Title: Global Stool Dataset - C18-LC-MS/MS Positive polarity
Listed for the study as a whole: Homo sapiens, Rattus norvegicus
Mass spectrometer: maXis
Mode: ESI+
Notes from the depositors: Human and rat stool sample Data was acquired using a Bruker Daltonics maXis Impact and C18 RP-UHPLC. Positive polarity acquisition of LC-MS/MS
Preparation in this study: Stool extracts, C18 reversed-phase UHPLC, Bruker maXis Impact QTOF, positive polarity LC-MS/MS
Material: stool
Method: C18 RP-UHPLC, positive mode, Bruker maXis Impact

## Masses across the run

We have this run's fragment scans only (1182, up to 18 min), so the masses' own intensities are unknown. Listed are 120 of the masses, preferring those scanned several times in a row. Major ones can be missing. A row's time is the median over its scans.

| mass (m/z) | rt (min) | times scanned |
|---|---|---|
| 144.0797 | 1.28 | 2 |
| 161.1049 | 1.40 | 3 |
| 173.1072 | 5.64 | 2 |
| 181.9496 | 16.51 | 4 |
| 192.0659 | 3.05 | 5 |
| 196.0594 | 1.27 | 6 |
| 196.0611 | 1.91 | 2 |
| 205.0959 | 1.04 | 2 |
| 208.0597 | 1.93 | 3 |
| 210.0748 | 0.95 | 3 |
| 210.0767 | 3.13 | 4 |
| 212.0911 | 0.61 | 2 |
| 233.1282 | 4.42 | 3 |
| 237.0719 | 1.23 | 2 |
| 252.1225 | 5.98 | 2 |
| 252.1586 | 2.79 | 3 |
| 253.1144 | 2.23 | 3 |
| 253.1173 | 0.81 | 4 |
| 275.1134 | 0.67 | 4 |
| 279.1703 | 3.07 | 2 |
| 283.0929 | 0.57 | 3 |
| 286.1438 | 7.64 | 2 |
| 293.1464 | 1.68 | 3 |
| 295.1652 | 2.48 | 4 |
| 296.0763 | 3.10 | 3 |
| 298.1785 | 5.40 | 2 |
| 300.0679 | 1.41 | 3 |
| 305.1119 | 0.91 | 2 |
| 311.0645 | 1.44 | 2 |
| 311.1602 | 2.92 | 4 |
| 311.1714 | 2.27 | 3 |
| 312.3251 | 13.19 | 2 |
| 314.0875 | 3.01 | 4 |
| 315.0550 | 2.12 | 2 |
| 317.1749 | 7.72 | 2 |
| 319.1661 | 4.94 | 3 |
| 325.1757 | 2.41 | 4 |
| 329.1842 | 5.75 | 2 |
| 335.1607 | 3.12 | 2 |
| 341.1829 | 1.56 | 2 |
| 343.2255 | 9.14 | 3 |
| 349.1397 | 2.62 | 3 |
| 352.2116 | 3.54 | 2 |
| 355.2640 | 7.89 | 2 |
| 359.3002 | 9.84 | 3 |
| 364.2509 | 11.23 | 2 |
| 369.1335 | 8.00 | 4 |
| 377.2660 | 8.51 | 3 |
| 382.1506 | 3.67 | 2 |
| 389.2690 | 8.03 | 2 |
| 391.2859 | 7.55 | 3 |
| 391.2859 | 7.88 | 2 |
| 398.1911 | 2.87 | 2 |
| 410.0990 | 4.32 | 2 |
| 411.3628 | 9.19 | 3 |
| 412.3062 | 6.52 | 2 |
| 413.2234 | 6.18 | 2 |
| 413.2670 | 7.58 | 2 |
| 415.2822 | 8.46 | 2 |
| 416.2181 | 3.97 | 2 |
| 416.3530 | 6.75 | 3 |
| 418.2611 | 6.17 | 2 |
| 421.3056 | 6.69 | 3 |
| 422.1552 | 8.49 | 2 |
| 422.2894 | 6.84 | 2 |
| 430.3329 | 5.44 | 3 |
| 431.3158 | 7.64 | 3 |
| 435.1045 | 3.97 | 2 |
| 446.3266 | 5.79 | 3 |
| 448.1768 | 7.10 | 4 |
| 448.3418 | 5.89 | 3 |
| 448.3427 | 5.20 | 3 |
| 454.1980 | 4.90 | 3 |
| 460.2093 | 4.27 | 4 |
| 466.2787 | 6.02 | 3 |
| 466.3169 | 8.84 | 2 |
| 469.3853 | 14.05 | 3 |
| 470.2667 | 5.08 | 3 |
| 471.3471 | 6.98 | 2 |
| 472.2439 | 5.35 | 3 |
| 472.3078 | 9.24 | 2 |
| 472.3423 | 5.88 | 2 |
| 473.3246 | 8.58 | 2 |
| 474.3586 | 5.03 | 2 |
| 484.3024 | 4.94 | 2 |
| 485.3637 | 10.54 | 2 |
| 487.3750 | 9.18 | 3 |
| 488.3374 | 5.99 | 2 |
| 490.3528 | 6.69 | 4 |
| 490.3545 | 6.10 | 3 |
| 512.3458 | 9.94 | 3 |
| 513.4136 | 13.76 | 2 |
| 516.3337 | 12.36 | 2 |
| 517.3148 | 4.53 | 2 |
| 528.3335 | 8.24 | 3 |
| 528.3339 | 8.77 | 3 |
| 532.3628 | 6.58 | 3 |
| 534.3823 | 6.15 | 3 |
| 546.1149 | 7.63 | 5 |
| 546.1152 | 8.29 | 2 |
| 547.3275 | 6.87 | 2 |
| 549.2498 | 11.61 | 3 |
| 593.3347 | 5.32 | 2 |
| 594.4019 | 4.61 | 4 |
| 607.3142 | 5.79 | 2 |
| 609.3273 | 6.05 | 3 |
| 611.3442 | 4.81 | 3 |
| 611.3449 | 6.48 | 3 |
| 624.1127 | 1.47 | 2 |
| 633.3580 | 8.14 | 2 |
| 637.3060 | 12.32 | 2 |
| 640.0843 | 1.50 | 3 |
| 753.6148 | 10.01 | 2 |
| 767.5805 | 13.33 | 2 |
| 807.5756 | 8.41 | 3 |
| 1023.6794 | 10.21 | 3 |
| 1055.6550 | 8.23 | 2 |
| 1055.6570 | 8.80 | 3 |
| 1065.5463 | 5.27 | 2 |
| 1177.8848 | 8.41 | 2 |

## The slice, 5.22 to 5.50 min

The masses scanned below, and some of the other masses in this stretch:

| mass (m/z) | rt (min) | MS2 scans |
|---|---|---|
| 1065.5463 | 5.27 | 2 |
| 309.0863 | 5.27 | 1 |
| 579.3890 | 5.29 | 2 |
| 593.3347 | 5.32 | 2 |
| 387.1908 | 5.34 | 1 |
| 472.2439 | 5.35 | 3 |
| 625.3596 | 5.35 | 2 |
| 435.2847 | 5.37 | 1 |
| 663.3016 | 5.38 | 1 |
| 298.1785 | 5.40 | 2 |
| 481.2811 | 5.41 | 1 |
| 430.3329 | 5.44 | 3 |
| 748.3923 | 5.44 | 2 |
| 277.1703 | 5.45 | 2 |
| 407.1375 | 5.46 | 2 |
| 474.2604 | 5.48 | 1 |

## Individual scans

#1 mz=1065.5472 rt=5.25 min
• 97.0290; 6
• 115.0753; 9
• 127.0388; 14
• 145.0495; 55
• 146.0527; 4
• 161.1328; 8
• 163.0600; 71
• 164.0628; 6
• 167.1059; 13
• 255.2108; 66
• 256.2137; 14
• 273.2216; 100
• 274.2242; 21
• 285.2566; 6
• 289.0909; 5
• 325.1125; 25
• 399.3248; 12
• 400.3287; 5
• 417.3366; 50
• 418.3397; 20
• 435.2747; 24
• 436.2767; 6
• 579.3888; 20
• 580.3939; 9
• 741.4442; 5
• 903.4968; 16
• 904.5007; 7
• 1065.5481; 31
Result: Tentative composition C51H83O23+. The selected precursor is its M+2 isotope peak. Confidence 0.81.

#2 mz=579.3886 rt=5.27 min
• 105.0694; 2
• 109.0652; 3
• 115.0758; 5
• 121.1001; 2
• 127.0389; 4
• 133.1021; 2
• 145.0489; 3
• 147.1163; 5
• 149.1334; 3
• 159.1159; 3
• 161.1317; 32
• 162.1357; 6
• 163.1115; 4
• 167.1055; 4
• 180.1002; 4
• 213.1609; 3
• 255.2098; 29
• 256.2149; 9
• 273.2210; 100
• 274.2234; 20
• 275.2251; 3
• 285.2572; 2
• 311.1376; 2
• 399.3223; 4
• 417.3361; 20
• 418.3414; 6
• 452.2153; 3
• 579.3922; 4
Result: Likely Timosaponin a1, CC1CCC2(OC1)OC1CC3C4CCC5CC(OC6OC(CO)C(O)C(O)C6O)CCC5(C)C4CCC3(C)C1C2C or a close isomer (C33H54O8, [M+H]+). Confidence 0.71.
Peaks: m/z 115.0758 C6H11O2+ | m/z 147.1163 C11H15+ | m/z 161.1317 C12H17+ | m/z 167.1055 C10H15O2+ | m/z 255.2098 C19H27+ | m/z 273.2210 C19H29O+ | m/z 417.3361 C27H45O3+ | m/z 579.3922 C33H55O8+ precursor
Ranked candidates: Timosaponin a1, CC1CCC2(OC1)OC1CC3C4CCC5CC(OC6OC(CO)C(O)C(O)C6O)CCC5(C)C4CCC3(C)C1C2C as [M+H]+ (0.10) | Asparagoside B, CC(CCC1(O)OC2CC3C4CCC5CC(O)CCC5(C)C4CCC3(C)C2C1C)COC1OC(CO)C(O)C(O)C1O as [M+H-H2O]+ (0.07) | something else (0.83)

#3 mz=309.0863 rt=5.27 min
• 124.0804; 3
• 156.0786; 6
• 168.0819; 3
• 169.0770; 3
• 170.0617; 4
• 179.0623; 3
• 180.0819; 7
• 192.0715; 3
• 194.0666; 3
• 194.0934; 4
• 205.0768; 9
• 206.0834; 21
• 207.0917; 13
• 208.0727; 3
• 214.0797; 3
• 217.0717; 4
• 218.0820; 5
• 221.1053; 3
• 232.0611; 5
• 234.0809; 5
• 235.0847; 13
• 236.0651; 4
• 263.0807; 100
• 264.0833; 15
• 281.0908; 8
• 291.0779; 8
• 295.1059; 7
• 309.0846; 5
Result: [M+H]+ of C17H12N2O4, probably Flazin, O=C(O)c1cc2c([nH]c3ccccc32)c(-c2ccc(CO)o2)n1. Confidence 0.79. Class: Harmala alkaloids.
Peaks: m/z 205.0768 C14H9N2+ | m/z 207.0917 C14H11N2+ | m/z 232.0611 C12H10NO4+ (loss of C5H3N) | m/z 235.0847 C15H11N2O+ (loss of C2H2O3) | m/z 263.0807 C16H11N2O2+ (loss of CH2O2) | m/z 281.0908 C16H13N2O3+ (loss of CO) | m/z 291.0779 C17H11N2O3+ (loss of H2O) | m/z 309.0846 C17H13N2O4+ precursor
Ranked candidates for C17H12N2O4 [M+H]+: Flazin, O=C(O)c1cc2c([nH]c3ccccc32)c(-c2ccc(CO)o2)n1 (0.79) | something else (0.21)

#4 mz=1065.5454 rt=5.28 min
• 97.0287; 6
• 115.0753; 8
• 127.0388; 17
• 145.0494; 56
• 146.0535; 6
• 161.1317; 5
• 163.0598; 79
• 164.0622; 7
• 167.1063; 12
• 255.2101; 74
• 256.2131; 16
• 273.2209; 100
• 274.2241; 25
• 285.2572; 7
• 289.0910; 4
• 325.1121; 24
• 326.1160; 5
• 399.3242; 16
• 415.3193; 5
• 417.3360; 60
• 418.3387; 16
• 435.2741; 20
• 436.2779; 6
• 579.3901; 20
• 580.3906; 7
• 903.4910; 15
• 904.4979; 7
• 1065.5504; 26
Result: Tentative composition C51H83O23+. Confidence 0.85. Class: Steroids and steroid derivatives. The selected precursor is its M+2 isotope peak.

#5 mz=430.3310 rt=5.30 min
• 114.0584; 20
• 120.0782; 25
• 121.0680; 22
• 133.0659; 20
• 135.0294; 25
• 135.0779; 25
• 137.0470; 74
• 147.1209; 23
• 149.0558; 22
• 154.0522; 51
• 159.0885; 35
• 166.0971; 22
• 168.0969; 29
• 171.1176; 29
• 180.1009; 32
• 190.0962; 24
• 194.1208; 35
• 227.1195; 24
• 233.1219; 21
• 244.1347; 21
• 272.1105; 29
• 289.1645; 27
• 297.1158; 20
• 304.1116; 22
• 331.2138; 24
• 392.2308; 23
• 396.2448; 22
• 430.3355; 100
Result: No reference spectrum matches. No formula scored well. Small ions: 171.1176 C13H15+.

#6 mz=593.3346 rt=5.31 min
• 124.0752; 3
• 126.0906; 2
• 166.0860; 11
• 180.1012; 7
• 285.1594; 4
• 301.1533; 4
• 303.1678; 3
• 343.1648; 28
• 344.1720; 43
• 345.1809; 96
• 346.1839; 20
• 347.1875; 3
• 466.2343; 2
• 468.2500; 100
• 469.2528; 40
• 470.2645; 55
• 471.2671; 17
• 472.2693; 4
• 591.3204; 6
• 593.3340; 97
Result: [M+H]+ of C33H44N4O6; best candidate, uncertain: Urobilinogen, CCC1=C(C)C(Cc2[nH]c(Cc3[nH]c(CC4NC(=O)C(C)=C4CC)c(C)c3CCC(=O)O)c(CCC(=O)O)c2C)NC1=O. Confidence 0.59. Class: Tetrapyrroles and derivatives.
Peaks: m/z 166.0860 C9H12NO2+ | m/z 180.1012 C10H14NO2+ | m/z 285.1594 C17H21N2O2+ | m/z 343.1648 C19H23N2O4+ | m/z 345.1809 C19H25N2O4+ | m/z 593.3340 C33H45N4O6+ precursor
Ranked candidates for C33H44N4O6 [M+H]+: Urobilinogen, CCC1=C(C)C(Cc2[nH]c(Cc3[nH]c(CC4NC(=O)C(C)=C4CC)c(C)c3CCC(=O)O)c(CCC(=O)O)c2C)NC1=O (0.59) | CCC=C(C)C(Cc1[nH]c(C=C2N=C(CC3NC(=O)C(C)=C3CC)C(C)=C2CCC(=O)O)c(CCC(=O)O)c1C)NC=O (0.04) | CCC1=C(C)C(Cc2[nH]c(Cc3[nH]c(CC4NC(=O)C(CC)=C4C)c(C)c3CCC(=O)O)c(CCC(=O)O)c2C)NC1=O (0.04) | something else (0.33)

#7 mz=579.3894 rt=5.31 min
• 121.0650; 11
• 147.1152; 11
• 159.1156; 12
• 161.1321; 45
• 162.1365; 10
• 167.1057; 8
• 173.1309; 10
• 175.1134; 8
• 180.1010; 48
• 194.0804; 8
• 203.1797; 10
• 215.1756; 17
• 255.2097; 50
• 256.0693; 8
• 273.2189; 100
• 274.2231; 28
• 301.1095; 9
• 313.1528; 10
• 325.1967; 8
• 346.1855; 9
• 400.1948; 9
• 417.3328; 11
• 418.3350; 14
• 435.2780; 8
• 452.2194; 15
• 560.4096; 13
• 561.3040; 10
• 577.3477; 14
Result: Tentative composition C33H55O8+. Confidence 0.81.
Peaks: m/z 121.0650 C8H9O+ | m/z 147.1152 C11H15+ | m/z 159.1156 C12H15+ | m/z 161.1321 C12H17+ | m/z 167.1057 C10H15O2+ | m/z 173.1309 C13H17+ | m/z 203.1797 C15H23+ | m/z 255.2097 C19H27+ | m/z 273.2189 C19H29O+ | m/z 417.3328 C27H45O3+

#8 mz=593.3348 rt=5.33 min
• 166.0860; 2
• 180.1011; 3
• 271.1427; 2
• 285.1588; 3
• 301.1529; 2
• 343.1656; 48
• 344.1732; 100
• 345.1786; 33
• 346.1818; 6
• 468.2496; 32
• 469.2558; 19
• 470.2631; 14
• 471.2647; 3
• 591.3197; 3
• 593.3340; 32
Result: Likely formula C33H44N4O6 ([M+H]+, ion C33H45N4O6+). Confidence 0.88. Class: Tetrapyrroles and derivatives.
Peaks: m/z 344.1732 C22H22N3O+ | m/z 469.2558 C28H37O6+ | m/z 470.2631 C26H36N3O5+ | m/z 593.3340 C33H45N4O6+ precursor
Ranked candidates for C33H44N4O6 [M+H]+: CCC1=C(C)C(=O)NC1CC1=NC(=Cc2[nH]c(CC3NC(=O)C(CC)C3C)c(C)c2CCC(=O)O)C(CCC(=O)O)=C1C (in silico) (0.12) | CCC=C(C)C(Cc1[nH]c(C=C2N=C(CC3NC(=O)C(C)=C3CC)C(C)=C2CCC(=O)O)c(CCC(=O)O)c1C)NC=O (0.04) | something else (0.84)

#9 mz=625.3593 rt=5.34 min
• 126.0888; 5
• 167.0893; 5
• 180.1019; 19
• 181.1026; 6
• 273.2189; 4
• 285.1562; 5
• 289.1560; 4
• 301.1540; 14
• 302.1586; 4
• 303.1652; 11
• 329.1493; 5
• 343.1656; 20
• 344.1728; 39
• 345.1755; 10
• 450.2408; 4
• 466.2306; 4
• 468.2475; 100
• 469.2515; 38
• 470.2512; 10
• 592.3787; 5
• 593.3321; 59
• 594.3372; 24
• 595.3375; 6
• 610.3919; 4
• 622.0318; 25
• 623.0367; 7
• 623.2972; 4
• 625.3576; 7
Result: Likely formula C34H48N4O7 ([M+H]+, ion C34H49N4O7+). Confidence 0.92. Class: Tetrapyrroles and derivatives.
Peaks: m/z 180.1019 C10H14NO2+ | m/z 285.1562 C12H21N4O4+ | m/z 301.1540 C17H21N2O3+ | m/z 303.1652 C12H23N4O5+ | m/z 329.1493 C18H21N2O4+ | m/z 468.2475 C26H34N3O5+ | m/z 593.3321 C33H45N4O6+ (loss of CH4O) | m/z 625.3576 C34H49N4O7+ precursor

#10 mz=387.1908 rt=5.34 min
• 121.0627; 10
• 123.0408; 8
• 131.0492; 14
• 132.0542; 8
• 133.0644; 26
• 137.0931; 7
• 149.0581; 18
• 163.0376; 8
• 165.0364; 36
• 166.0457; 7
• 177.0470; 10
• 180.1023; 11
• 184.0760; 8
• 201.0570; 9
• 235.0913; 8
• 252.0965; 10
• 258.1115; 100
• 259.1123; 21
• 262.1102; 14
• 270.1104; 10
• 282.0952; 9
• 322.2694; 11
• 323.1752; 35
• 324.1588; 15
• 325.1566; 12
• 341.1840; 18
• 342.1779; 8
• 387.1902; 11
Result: Likely formula C21H26N2O5 ([M+H]+, ion C21H27N2O5+). Confidence 0.73.
Peaks: m/z 123.0408 C2H7N2O4+ | m/z 131.0492 C9H7O+ | m/z 133.0644 C9H9O+ | m/z 149.0581 C9H9O2+ | m/z 163.0376 C9H7O3+ | m/z 180.1023 C10H14NO2+ | m/z 184.0760 C12H10NO+ | m/z 258.1115 C15H16NO3+ | m/z 270.1104 C16H16NO3+ | m/z 323.1752 C20H23N2O2+ (loss of CH2O2 + H2O) | m/z 324.1588 C20H22NO3+ (loss of CH5NO2) | m/z 325.1566 C19H21N2O3+ (loss of C2H6O2) | m/z 341.1840 C20H25N2O3+ (loss of CH2O2) | m/z 387.1902 C21H27N2O5+ precursor

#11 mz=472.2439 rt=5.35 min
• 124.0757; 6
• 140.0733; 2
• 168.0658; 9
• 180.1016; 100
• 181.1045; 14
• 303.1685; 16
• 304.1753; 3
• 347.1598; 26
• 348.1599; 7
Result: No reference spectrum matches. Ranked ion formulas (unconfirmed): C25H34N3O6+, score 0.12.

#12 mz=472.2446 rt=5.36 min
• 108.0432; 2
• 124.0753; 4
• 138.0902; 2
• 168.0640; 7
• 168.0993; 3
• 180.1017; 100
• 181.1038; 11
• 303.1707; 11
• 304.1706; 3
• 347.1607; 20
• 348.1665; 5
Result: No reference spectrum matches. Ranked ion formulas (unconfirmed): C25H34N3O6+, score 0.21.

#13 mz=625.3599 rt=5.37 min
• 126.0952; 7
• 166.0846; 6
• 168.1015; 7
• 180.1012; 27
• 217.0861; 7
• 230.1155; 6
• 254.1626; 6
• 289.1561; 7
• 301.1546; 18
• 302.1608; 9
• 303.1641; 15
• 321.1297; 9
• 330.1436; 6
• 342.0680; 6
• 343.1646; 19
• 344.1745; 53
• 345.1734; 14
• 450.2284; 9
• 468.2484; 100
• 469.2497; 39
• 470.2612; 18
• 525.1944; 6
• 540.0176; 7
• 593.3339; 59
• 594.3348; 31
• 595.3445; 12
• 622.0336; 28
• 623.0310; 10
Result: Likely formula C34H48N4O7 ([M+H]+, ion C34H49N4O7+). Confidence 0.90. Class: Tetrapyrroles and derivatives.
Peaks: m/z 168.1015 C9H14NO2+ | m/z 180.1012 C10H14NO2+ | m/z 217.0861 C13H13O3+ | m/z 301.1546 C17H21N2O3+ | m/z 303.1641 C12H23N4O5+ | m/z 330.1436 C17H20N3O4+ | m/z 343.1646 C19H23N2O4+ | m/z 344.1745 C22H22N3O+ | m/z 345.1734 C14H25N4O6+ | m/z 450.2284 C27H32NO5+ | m/z 470.2612 C26H36N3O5+ | m/z 593.3339 C33H45N4O6+ (loss of CH4O) | m/z 595.3445 C33H47N4O6+ (loss of CH2O)

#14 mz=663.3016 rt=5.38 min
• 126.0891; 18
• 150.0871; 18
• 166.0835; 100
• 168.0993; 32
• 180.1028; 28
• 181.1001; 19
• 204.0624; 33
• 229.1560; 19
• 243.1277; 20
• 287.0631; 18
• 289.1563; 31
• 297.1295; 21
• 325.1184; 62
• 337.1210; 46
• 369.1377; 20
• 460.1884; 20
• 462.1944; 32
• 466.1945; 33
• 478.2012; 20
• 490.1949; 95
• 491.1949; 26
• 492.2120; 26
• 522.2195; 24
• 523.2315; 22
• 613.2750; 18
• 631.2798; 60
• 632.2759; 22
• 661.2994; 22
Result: Tentative composition C35H43N4O9+. Confidence 0.69. Class: Tetrapyrroles and derivatives.
Peaks: m/z 150.0871 C4H12N3O3+ | m/z 180.1028 C10H14NO2+ | m/z 181.1001 C14H13+ | m/z 243.1277 C6H19N4O6+ | m/z 297.1295 C10H21N2O8+ | m/z 325.1184 C18H17N2O4+ | m/z 369.1377 C15H21N4O7+ | m/z 460.1884 C26H26N3O5+ | m/z 466.1945 C25H28N3O6+ | m/z 490.1949 C27H28N3O6+ | m/z 491.1949 C26H27N4O6+ | m/z 522.2195 C28H32N3O7+ | m/z 523.2315 C30H35O8+ | m/z 631.2798 C34H39N4O8+ (loss of CH4O)
Ranked candidates for C35H42N4O9 [M+H]+: CC(=O)CCc1c(C2c3[nH]c(Cc4[nH]c(C=O)c(C)c4CCO)c(C)c3C(=O)C2C(=O)O)[nH]c(CC2NC(=O)C(C(O)CO)=C2C)c1C (0.38) | COC(=O)C1C(=O)c2c([nH]c(Cc3[nH]c(C=O)c(C)c3CCO)c2C)C1c1[nH]c(CC2NC(=O)C(CCO)=C2C)c(C)c1CCC(=O)O (in silico) (0.04) | something else (0.58)

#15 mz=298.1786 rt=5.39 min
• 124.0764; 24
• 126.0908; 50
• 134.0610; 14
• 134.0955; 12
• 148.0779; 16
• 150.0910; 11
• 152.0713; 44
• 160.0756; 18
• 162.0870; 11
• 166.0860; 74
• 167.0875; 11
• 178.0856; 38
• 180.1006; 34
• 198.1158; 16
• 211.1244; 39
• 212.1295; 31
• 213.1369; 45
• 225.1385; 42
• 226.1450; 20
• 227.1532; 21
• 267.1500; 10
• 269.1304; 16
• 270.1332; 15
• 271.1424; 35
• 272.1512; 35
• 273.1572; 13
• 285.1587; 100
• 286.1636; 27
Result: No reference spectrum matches. No formula scored well. Small ions: 152.0713 C8H10NO2+, 124.0764 C7H10NO+.

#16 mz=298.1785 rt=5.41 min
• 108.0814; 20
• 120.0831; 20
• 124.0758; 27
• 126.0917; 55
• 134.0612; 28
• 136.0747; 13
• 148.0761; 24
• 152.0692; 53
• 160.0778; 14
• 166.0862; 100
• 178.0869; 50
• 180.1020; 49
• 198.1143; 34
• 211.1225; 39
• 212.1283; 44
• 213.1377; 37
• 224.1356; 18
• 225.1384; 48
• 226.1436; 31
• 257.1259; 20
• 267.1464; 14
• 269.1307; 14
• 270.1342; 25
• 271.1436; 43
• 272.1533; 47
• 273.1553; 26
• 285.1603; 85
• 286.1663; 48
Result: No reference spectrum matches. No formula scored well. Small ions: 126.0917 C7H12NO+, 108.0814 C7H10N+.

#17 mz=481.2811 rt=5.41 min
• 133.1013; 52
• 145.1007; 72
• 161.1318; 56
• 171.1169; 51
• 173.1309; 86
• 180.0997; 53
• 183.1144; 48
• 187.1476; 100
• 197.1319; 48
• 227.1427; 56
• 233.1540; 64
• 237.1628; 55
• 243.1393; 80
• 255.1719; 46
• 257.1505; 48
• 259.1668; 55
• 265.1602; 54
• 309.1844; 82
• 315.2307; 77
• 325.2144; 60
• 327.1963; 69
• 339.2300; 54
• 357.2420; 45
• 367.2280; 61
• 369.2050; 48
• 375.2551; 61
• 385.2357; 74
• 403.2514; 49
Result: Tentative composition C26H41O8+. Confidence 0.76.
Peaks: m/z 133.1013 C10H13+ | m/z 145.1007 C11H13+ | m/z 161.1318 C12H17+ | m/z 171.1169 C13H15+ | m/z 173.1309 C13H17+ | m/z 187.1476 C14H19+ | m/z 197.1319 C15H17+ | m/z 227.1427 C16H19O+ | m/z 233.1540 C15H21O2+ | m/z 237.1628 C18H21+ | m/z 243.1393 C16H19O2+ | m/z 255.1719 C18H23O+ | m/z 259.1668 C17H23O2+ | m/z 315.2307 C21H31O2+ | m/z 339.2300 C23H31O2+ | m/z 357.2420 C23H33O3+ | m/z 367.2280 C24H31O3+ | m/z 369.2050 C23H29O4+ | m/z 375.2551 C23H35O4+ | m/z 385.2357 C24H33O4+

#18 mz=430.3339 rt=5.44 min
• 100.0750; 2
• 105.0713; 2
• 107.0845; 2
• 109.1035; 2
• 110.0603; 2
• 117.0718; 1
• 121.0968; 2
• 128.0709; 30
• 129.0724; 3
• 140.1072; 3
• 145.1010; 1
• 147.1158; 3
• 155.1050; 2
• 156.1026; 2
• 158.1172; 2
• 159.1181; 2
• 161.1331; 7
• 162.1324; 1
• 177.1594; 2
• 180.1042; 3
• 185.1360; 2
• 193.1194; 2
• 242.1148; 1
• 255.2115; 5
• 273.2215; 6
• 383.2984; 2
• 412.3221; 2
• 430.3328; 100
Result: Tentative composition C27H44NO3+. A better scan would help confirm this. Confidence 0.89.
Peaks: m/z 100.0750 C5H10NO+ | m/z 107.0845 C8H11+ | m/z 110.0603 C6H8NO+ | m/z 128.0709 C6H10NO2+ | m/z 140.1072 C8H14NO+ | m/z 145.1010 C11H13+ | m/z 147.1158 C11H15+ | m/z 155.1050 C9H15O2+ | m/z 156.1026 C8H14NO2+ | m/z 158.1172 C8H16NO2+ | m/z 161.1331 C12H17+ | m/z 255.2115 C19H27+ | m/z 273.2215 C19H29O+ | m/z 412.3221 C27H42NO2+ (loss of H2O) | m/z 430.3328 C27H44NO3+ precursor

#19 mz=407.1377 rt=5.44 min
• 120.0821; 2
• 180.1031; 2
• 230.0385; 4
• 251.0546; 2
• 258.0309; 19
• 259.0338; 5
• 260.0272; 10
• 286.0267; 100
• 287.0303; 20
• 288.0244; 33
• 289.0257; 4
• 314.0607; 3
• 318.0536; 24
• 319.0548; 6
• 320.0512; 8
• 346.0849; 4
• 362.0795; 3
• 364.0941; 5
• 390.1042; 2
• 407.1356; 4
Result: Amlodipine metabolite M9, CCOC(=O)c1c(COCCN)nc(C)c(C(=O)OC)c1-c1ccccc1Cl; C20H23ClN2O5, [M+H]+. No standard was run. Some main peaks are unassigned, so the spectrum may be mixed.

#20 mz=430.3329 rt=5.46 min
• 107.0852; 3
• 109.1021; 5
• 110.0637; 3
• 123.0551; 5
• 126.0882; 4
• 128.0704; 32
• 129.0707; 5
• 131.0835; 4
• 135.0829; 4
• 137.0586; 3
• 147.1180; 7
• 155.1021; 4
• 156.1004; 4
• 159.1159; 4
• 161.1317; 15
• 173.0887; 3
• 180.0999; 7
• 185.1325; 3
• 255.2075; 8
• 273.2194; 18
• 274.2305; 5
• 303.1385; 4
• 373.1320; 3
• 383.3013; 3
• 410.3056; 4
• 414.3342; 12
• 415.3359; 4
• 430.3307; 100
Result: Tentative composition C27H44NO3+. Confidence 0.59.
Peaks: m/z 107.0852 C8H11+ | m/z 109.1021 C8H13+ | m/z 128.0704 C6H10NO2+ | m/z 129.0707 C10H9+ | m/z 137.0586 C8H9O2+ | m/z 156.1004 C8H14NO2+ | m/z 159.1159 C12H15+ | m/z 161.1317 C12H17+ | m/z 185.1325 C14H17+ | m/z 273.2194 C19H29O+ | m/z 430.3307 C27H44NO3+ precursor

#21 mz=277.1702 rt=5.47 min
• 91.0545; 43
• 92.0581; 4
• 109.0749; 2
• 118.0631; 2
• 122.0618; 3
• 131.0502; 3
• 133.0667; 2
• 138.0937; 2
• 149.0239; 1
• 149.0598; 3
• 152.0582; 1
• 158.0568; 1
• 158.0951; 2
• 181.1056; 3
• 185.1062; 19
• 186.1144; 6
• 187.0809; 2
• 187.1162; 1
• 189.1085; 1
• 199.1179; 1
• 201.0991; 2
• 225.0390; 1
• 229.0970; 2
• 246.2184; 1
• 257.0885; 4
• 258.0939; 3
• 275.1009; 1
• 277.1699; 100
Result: The ion is C19H21N2+. A better scan would help confirm this. Confidence 0.94.
Peaks: m/z 91.0545 C7H7+ | m/z 158.0951 C11H12N+ | m/z 185.1062 C12H13N2+ (loss of C7H8) | m/z 277.1699 C19H21N2+ precursor

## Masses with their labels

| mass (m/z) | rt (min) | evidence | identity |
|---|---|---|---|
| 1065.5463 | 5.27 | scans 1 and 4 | perhaps an isotope peak of C51H83O23+ |
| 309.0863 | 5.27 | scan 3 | likely Flazin, C17H12N2O4 [M+H]+ |
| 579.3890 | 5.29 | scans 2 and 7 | likely Timosaponin a1 or an isomer, C33H54O8 [M+H]+ |
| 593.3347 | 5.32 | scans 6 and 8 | tentatively Urobilinogen, C33H44N4O6 [M+H]+ |
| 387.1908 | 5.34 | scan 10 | probably C21H26N2O5 [M+H]+ |
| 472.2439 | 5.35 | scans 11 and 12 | unknown |
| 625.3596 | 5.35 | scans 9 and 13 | probably C34H48N4O7 [M+H]+ |
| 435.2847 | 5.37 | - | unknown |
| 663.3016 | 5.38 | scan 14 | tentatively C35H43N4O9+ |
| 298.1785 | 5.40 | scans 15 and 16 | unknown |
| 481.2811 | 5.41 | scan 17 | tentatively C26H41O8+ |
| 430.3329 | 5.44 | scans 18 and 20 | tentatively C27H44NO3+ |
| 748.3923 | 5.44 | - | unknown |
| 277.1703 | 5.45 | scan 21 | probably C19H21N2+ |
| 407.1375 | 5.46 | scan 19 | likely Amlodipine metabolite M9, C20H23ClN2O5 [M+H]+ (the spectrum may be mixed) |
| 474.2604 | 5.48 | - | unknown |